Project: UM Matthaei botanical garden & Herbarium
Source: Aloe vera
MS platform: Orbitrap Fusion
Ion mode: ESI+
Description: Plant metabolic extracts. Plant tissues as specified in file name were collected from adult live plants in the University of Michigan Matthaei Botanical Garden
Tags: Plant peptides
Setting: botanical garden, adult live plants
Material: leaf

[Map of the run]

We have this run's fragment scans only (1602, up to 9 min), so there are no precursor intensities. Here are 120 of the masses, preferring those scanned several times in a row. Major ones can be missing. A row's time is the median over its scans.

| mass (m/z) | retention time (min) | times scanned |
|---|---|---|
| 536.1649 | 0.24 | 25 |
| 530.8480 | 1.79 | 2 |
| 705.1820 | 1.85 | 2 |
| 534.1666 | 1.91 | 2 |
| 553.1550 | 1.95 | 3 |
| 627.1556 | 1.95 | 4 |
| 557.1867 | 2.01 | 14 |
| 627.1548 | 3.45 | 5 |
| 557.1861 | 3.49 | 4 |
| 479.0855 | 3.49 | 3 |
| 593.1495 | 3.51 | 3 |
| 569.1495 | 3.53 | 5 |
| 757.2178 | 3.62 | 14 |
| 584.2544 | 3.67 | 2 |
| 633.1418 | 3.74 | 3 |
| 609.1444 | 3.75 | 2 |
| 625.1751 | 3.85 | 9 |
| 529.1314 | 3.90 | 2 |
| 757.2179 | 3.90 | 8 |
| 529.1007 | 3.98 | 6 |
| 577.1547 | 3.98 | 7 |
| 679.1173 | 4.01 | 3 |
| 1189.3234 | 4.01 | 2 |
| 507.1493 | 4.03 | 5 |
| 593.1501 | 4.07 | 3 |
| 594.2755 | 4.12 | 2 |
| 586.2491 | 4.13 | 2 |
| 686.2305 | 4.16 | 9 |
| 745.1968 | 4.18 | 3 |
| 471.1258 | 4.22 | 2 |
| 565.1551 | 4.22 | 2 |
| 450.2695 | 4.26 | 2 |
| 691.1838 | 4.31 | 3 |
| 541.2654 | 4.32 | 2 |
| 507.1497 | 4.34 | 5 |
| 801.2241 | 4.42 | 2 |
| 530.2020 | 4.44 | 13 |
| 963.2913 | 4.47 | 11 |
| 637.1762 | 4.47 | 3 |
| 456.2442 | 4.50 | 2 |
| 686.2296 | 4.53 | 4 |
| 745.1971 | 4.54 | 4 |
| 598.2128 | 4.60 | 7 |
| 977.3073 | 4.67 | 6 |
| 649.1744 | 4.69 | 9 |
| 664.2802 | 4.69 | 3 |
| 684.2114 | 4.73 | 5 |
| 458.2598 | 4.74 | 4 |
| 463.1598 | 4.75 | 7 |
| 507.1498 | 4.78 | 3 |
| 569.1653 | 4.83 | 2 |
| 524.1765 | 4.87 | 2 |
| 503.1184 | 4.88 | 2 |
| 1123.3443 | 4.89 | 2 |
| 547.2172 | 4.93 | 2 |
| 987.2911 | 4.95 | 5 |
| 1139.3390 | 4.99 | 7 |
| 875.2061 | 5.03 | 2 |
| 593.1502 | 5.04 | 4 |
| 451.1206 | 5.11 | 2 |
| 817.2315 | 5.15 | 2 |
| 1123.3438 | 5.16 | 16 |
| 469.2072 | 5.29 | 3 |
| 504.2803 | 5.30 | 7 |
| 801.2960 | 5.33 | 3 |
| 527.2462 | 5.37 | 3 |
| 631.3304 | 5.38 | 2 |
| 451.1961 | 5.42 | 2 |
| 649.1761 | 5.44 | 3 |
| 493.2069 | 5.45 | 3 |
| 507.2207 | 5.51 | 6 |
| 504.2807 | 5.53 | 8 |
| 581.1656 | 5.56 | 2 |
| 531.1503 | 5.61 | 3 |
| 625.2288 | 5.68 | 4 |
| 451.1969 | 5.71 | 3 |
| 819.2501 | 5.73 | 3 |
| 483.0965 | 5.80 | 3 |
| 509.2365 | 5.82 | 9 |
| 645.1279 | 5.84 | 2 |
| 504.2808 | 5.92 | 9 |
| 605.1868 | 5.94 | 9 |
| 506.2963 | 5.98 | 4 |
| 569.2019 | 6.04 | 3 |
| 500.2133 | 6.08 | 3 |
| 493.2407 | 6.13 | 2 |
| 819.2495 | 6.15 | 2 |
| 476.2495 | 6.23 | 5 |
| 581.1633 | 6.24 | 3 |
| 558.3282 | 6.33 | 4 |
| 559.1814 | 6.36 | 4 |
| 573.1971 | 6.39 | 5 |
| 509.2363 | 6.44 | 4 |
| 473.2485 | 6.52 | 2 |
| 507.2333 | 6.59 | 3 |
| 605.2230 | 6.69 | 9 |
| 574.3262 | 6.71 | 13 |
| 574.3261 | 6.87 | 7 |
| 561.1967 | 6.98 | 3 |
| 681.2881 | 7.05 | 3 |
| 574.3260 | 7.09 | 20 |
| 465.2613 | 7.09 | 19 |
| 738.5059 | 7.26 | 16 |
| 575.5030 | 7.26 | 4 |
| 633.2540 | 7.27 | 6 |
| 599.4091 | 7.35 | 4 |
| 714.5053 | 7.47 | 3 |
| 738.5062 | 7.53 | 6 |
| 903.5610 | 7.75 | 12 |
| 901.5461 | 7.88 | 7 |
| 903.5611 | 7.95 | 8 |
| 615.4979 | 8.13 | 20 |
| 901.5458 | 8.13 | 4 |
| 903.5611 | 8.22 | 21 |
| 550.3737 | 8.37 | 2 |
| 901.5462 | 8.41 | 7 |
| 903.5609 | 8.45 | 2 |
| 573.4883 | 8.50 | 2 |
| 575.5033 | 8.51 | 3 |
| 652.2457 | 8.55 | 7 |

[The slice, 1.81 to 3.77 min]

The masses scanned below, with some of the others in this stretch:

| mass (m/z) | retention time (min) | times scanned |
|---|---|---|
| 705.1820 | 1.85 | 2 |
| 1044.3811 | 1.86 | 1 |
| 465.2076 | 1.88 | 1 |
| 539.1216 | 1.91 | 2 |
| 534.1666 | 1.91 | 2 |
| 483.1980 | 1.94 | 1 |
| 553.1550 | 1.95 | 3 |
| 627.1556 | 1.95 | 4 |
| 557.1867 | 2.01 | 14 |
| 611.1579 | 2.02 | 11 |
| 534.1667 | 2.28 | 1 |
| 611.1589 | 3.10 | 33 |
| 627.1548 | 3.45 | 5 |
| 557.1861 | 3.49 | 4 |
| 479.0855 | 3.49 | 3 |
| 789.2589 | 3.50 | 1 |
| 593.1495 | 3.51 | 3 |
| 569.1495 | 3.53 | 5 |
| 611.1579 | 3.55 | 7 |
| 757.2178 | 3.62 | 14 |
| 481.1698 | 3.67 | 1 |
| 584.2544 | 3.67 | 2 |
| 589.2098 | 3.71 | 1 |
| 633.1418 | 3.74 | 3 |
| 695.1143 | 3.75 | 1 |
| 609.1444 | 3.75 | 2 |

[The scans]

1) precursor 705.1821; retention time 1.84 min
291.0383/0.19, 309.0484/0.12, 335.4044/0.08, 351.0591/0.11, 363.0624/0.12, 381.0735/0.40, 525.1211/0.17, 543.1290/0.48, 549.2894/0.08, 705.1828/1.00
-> Losses from the precursor: C6H10O5 to 543.1290, C6H12O6 to 525.1211. Composition C27H38NaO20+; not identified further. A better scan would help confirm this.

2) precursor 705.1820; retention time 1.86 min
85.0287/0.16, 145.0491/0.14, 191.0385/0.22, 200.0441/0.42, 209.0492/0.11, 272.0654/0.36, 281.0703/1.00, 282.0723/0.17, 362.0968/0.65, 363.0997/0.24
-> C27H38NaO20+; most likely C27H38O20 as [M+Na]+. No structure assigned. A better scan would help confirm this. (p = 0.83)

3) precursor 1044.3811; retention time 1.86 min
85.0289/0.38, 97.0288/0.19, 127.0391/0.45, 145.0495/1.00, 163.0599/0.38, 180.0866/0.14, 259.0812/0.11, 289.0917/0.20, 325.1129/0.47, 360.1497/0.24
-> Small ions: 127.0391 C6H7O3+, 97.0288 C5H5O2+, 85.0289 C4H5O2+. Formula: undetermined. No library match.

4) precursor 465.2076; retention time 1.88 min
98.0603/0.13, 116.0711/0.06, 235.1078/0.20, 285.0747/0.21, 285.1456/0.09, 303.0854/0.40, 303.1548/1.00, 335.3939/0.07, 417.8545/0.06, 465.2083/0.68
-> Losses from the precursor: C6H10O5 to 303.1548. Peaks explained: 303.1548 C13H23N2O6+, 303.0854 C16H15O6+, 235.1078 C12H15N2O3+, 98.0603 C5H8NO+. [M+H]+ of C19H32N2O11; a weak lead is COC1=C(NC(CCC(N)=O)COC2OC(CO)C(O)C(O)C2O)CC(O)(CO)CC1=O or something close to it. (p = 0.50).
Structure candidates for C19H32N2O11 [M+H]+, most likely first:
- COC1=C(NC(CCC(N)=O)COC2OC(CO)C(O)C(O)C2O)CC(O)(CO)CC1=O 0.38
- COC1=C(NC(CCC(N)=O)COC2C(CO)OC(O)C(O)C2O)CC(O)(CO)CC1=O 0.18
- COC1=C(NC(CO)CCC(N)=O)CC(CO)(OC2C(CO)OC(O)C(O)C2O)CC1=O 0.03
- none of these 0.41

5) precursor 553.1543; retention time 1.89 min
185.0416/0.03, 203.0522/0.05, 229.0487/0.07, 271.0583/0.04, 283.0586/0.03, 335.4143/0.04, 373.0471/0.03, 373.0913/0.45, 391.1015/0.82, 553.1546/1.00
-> Losses from the precursor: C6H10O5 to 391.1015, C6H12O6 to 373.0913. Tentative composition C25H29O14+. (p = 0.65)

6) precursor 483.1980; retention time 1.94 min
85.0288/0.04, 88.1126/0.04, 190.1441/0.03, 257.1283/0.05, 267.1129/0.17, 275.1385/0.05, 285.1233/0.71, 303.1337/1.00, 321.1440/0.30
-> Losses from the precursor: C6H10O5 to 321.1440, C6H12O6 to 303.1337. Peaks explained: 321.1440 C16H21N2O5+, 303.1337 C16H19N2O4+, 285.1233 C16H17N2O3+, 275.1385 C15H19N2O3+, 257.1283 C15H17N2O2+. C22H31N2O10+; most likely C22H30N2O10 as [M+H]+. No structure assigned. (p = 0.76)

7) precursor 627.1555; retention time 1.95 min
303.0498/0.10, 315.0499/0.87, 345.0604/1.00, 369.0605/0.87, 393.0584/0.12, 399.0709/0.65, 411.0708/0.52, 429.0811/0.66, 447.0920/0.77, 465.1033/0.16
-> Assigned product ions: 447.0920 C21H19O11+, 369.0605 C19H13O8+, 345.0604 C17H13O8+, 315.0499 C16H11O7+. C27H31O17+; most likely C27H30O17 as [M+H]+. No structure assigned. (p = 0.92) Class: Flavonoids.

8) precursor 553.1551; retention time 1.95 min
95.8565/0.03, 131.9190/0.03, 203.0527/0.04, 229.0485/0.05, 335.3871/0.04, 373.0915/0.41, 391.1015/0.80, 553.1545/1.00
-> Losses from the precursor: C6H10O5 to 391.1015, C6H12O6 to 373.0915. Assigned product ions: 391.1015 C19H19O9+, 373.0915 C19H17O8+. Tentative composition C25H29O14+. (p = 0.65)

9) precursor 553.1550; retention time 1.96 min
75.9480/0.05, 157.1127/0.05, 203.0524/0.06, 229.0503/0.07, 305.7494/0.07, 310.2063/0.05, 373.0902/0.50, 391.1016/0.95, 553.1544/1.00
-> Losses from the precursor: C6H10O5 to 391.1016, C6H12O6 to 373.0902. Assigned ions: 391.1016 C19H19O9+, 373.0902 C19H17O8+, 229.0503 C13H9O4+. Tentative composition C25H29O14+. (p = 0.65)

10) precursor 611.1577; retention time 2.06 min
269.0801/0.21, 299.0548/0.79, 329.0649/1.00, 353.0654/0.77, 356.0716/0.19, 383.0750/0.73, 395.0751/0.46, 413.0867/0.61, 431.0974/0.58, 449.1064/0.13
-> Assigned ions: 353.0654 C19H13O7+, 329.0649 C17H13O7+, 299.0548 C16H11O6+. Composition C27H31O16+; not identified further. (p = 1.00) Class: Flavonoids.

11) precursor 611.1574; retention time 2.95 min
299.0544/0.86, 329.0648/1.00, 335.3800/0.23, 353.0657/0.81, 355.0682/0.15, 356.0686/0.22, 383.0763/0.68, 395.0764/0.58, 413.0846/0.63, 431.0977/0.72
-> Tentative composition C27H31O16+. A better scan would help confirm this. (p = 0.83)

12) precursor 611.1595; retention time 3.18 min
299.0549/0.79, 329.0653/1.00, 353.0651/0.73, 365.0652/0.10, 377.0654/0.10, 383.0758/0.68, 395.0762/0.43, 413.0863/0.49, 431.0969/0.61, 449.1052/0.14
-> Assigned ions: 431.0969 C21H19O10+, 413.0863 C21H17O9+, 383.0758 C20H15O8+, 353.0651 C19H13O7+, 329.0653 C17H13O7+, 299.0549 C16H11O6+. Composition C27H31O16+; not identified further. (p = 1.00) Class: Flavonoids.

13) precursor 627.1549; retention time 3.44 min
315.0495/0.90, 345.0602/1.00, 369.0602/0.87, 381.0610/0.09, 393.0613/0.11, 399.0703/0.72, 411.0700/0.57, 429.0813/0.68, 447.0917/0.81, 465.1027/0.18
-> Assigned ions: 447.0917 C21H19O11+, 369.0602 C19H13O8+, 345.0602 C17H13O8+, 315.0495 C16H11O7+. C27H31O17+; most likely C27H30O17 as [M+H]+. No structure assigned. (p = 0.92) Class: Flavonoids.

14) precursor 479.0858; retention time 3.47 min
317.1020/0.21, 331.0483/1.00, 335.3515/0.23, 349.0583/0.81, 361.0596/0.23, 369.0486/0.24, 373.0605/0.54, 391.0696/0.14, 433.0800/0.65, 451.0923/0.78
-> Likely iron adduct ion: FeC17H27O12+. (p = 0.61)

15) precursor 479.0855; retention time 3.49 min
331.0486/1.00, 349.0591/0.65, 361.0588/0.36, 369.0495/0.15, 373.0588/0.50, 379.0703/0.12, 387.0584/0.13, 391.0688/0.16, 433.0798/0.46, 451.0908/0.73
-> Likely iron adduct ion: FeC17H27O12+. (p = 0.61)

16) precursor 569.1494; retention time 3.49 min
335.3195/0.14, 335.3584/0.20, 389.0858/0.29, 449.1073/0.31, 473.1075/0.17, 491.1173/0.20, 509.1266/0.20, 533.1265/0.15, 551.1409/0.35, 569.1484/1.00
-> Losses from the precursor: H2O to 551.1409, C6H12O6 to 389.0858. Assigned product ions: 551.1409 C25H27O14+, 449.1073 C21H21O11+. Tentative composition C25H29O15+. (p = 0.73).
Structure candidates for C25H28O15 [M+H]+, most likely first:
- O=c1c2cc(C3OC(CO)C(O)C(O)C3O)c(O)cc2oc2cc(O)c(C3OC(CO)C(O)C(O)C3O)c(O)c12 0.28
- none of these 0.72

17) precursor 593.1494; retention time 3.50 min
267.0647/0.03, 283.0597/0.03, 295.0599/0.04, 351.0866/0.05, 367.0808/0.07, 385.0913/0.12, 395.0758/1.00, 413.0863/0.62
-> C27H29O15+; most likely C27H28O15 as [M+H]+. No structure assigned. (p = 0.90)

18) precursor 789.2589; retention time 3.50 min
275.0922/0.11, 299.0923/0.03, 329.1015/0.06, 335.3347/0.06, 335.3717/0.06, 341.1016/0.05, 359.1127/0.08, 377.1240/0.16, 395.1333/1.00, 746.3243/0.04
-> Assigned ions: 395.1333 C19H23O9+, 377.1240 C19H21O8+, 275.0922 C15H15O5+. Composition C38H45O18+; not identified further. (p = 1.00) Class: Organooxygen compounds.

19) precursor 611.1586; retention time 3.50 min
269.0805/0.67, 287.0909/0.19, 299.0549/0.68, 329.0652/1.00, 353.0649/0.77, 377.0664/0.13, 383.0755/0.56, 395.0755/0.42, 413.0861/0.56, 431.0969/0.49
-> Peaks explained: 353.0649 C19H13O7+, 329.0652 C17H13O7+, 299.0549 C16H11O6+, 269.0805 C16H13O4+. Composition C27H31O16+; not identified further. (p = 1.00) Class: Flavonoids.

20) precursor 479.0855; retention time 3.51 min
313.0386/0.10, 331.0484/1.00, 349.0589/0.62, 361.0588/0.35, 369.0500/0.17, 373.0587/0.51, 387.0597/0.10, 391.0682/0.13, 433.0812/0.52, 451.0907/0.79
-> Likely iron adduct ion: FeC17H27O12+. (p = 0.61)

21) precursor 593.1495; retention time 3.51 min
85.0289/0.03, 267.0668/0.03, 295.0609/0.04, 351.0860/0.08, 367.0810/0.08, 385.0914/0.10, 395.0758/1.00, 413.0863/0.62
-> Losses from the precursor: C6H12O6 to 413.0863. Assigned ions: 413.0863 C21H17O9+, 395.0758 C21H15O8+. C27H29O15+; most likely C27H28O15 as [M+H]+. No structure assigned. (p = 0.90)

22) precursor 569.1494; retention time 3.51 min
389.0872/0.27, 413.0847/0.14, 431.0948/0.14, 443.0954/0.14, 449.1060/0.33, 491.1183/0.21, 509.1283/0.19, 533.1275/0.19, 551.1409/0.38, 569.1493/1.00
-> Losses from the precursor: H2O to 551.1409, 2 H2O to 533.1275, C2H4O2 to 509.1283, C6H12O6 to 389.0872. Assigned product ions: 551.1409 C25H27O14+, 449.1060 C21H21O11+. Tentative composition C25H29O15+. (p = 0.61).
Structure candidates for C25H28O15 [M+H]+, most likely first:
- O=c1c2cc(C3OC(CO)C(O)C(O)C3O)c(O)cc2oc2cc(O)c(C3OC(CO)C(O)C(O)C3O)c(O)c12 0.10
- O=c1c2ccc(O)cc2oc2c(C3OC(CO)C(O)C(O)C3O)c(O)c(C3OC(CO)C(O)C(O)C3O)c(O)c12 0.06
- none of these 0.84

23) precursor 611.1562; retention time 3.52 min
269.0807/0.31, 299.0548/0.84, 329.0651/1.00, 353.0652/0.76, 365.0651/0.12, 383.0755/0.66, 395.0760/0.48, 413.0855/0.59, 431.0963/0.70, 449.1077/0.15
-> Composition C27H31O16+; not identified further. (p = 1.00) Class: Flavonoids.

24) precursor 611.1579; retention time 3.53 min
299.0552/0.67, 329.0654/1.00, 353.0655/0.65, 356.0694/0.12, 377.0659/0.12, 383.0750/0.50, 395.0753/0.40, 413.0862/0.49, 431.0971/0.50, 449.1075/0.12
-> Assigned product ions: 329.0654 C17H13O7+, 299.0552 C16H11O6+. Composition C27H31O16+; not identified further. (p = 1.00) Class: Flavonoids.

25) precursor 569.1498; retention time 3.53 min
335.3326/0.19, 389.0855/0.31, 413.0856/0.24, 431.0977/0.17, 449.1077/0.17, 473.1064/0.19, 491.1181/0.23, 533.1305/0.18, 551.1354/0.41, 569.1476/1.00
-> Losses from the precursor: 2 H2O to 533.1305, C6H12O6 to 389.0855. Assigned ions: 533.1305 C25H25O13+, 491.1181 C23H23O12+, 473.1064 C23H21O11+, 389.0855 C19H17O9+. Tentative composition C25H29O15+. (p = 0.61).
Structure candidates for C25H28O15 [M+H]+, most likely first:
- O=c1c2cc(C3OC(CO)C(O)C(O)C3O)c(O)cc2oc2cc(O)c(C3OC(CO)C(O)C(O)C3O)c(O)c12 0.10
- O=c1c2ccc(O)cc2oc2c(C3OC(CO)C(O)C(O)C3O)c(O)c(C3OC(CO)C(O)C(O)C3O)c(O)c12 0.06
- none of these 0.84

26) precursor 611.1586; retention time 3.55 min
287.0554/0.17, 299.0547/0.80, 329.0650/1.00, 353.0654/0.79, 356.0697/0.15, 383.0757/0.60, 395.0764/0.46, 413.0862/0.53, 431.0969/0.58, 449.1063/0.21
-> Peaks explained: 431.0969 C21H19O10+, 413.0862 C21H17O9+, 383.0757 C20H15O8+, 353.0654 C19H13O7+, 329.0650 C17H13O7+, 299.0547 C16H11O6+. Composition C27H31O16+; not identified further. (p = 1.00) Class: Flavonoids.

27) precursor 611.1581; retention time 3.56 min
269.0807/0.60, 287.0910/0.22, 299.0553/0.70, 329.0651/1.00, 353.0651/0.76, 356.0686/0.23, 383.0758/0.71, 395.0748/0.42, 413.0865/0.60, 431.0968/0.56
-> Peaks explained: 383.0758 C20H15O8+, 353.0651 C19H13O7+, 329.0651 C17H13O7+. Composition C27H31O16+; not identified further. (p = 1.00) Class: Flavonoids.

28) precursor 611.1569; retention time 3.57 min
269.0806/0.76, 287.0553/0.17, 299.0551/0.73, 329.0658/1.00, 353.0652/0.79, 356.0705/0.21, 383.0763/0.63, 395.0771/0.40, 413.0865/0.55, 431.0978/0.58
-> Peaks explained: 353.0652 C19H13O7+, 329.0658 C17H13O7+, 299.0551 C16H11O6+, 269.0806 C16H13O4+. Composition C27H31O16+; not identified further. (p = 1.00) Class: Flavonoids.

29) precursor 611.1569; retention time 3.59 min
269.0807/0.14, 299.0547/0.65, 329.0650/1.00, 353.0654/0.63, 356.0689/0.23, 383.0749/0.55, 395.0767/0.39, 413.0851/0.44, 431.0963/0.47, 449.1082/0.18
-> Fragment formulas: 431.0963 C21H19O10+, 413.0851 C21H17O9+, 383.0749 C20H15O8+, 353.0654 C19H13O7+, 329.0650 C17H13O7+, 299.0547 C16H11O6+. Composition C27H31O16+; not identified further. (p = 1.00) Class: Flavonoids.

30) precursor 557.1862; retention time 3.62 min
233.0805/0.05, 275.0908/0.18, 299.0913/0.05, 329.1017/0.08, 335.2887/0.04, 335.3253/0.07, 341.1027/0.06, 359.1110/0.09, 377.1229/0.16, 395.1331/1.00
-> Fragment formulas: 395.1331 C19H23O9+, 377.1229 C19H21O8+, 359.1110 C19H19O7+, 329.1017 C18H17O6+, 275.0908 C15H15O5+, 233.0805 C13H13O4+. C25H33O14+; most likely C25H32O14 as [M+H]+. No structure assigned. (p = 0.97)

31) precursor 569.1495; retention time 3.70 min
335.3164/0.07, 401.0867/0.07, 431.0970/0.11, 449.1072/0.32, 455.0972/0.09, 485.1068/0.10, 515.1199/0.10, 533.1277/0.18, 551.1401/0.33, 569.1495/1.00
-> Fragment formulas: 551.1401 C25H27O14+, 533.1277 C25H25O13+, 515.1199 C25H23O12+, 485.1068 C24H21O11+, 449.1072 C21H21O11+, 431.0970 C21H19O10+. Composition C25H29O15+; not identified further. (p = 0.96) Class: Benzopyrans.

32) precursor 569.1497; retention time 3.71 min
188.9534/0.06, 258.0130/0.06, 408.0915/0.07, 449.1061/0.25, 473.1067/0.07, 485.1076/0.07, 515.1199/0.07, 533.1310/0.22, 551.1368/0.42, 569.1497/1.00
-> Losses from the precursor: 2 H2O to 533.1310, 3 H2O to 515.1199. Fragment formulas: 533.1310 C25H25O13+, 515.1199 C25H23O12+, 485.1076 C24H21O11+, 449.1061 C21H21O11+. Tentative composition C25H29O15+. (p = 0.57)

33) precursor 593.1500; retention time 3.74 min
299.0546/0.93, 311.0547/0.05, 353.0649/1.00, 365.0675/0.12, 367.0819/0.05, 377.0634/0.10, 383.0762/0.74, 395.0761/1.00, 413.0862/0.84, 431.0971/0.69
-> Fragments: 395.0761 C21H15O8+, 353.0649 C19H13O7+, 299.0546 C16H11O6+. Composition C27H29O15+; not identified further. (p = 1.00)

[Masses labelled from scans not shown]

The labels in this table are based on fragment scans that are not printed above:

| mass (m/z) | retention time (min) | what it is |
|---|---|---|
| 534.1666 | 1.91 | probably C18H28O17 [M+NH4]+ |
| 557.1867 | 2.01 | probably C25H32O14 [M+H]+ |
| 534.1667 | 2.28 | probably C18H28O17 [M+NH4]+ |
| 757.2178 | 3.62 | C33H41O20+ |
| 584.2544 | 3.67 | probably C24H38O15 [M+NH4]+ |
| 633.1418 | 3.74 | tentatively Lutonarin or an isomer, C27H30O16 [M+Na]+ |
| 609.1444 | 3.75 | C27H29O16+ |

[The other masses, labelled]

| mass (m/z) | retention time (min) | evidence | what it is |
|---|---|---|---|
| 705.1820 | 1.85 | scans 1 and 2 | probably C27H38O20 [M+Na]+ |
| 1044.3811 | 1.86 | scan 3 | unknown |
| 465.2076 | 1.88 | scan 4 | tentatively COC1=C(NC(CCC(N)=O)COC2OC(CO)C(O)C(O)C2O)CC(O)(CO)CC1=O or an isomer, C19H32N2O11 [M+H]+ |
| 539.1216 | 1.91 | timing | probably [M+Na]+ of the molecule that gives 534.1666 (C18H28O17) |
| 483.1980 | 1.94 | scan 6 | probably C22H30N2O10 [M+H]+ |
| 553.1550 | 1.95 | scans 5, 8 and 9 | tentatively C25H29O14+ |
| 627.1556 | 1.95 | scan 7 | probably C27H30O17 [M+H]+ |
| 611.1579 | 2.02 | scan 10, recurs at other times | C27H31O16+ (perhaps background, or a peak's tail) |
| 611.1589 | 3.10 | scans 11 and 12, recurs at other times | tentatively C27H31O16+ (perhaps background, or a peak's tail) |
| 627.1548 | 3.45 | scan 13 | probably C27H30O17 [M+H]+ |
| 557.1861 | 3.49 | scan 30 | probably C25H32O14 [M+H]+ |
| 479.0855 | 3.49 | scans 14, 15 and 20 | probably an iron adduct ion |
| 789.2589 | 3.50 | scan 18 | C38H45O18+ |
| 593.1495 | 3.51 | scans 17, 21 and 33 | probably C27H28O15 [M+H]+ |
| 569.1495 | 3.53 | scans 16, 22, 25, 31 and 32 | tentatively C25H29O15+ |
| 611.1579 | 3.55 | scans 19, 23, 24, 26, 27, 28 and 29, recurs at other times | C27H31O16+ (perhaps background, or a peak's tail) |
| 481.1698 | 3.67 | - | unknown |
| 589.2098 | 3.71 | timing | probably [M+Na]+ of the molecule that gives 584.2544 (C24H38O15) |
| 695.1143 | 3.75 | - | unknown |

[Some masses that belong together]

- At 1.91 min, 2 masses probably come from one molecule, C18H28O17: 534.1666 [M+NH4]+ and 539.1216 [M+Na]+.
- At 3.67 min, 2 masses probably come from one molecule, C24H38O15: 584.2544 [M+NH4]+ and 589.2098 [M+Na]+.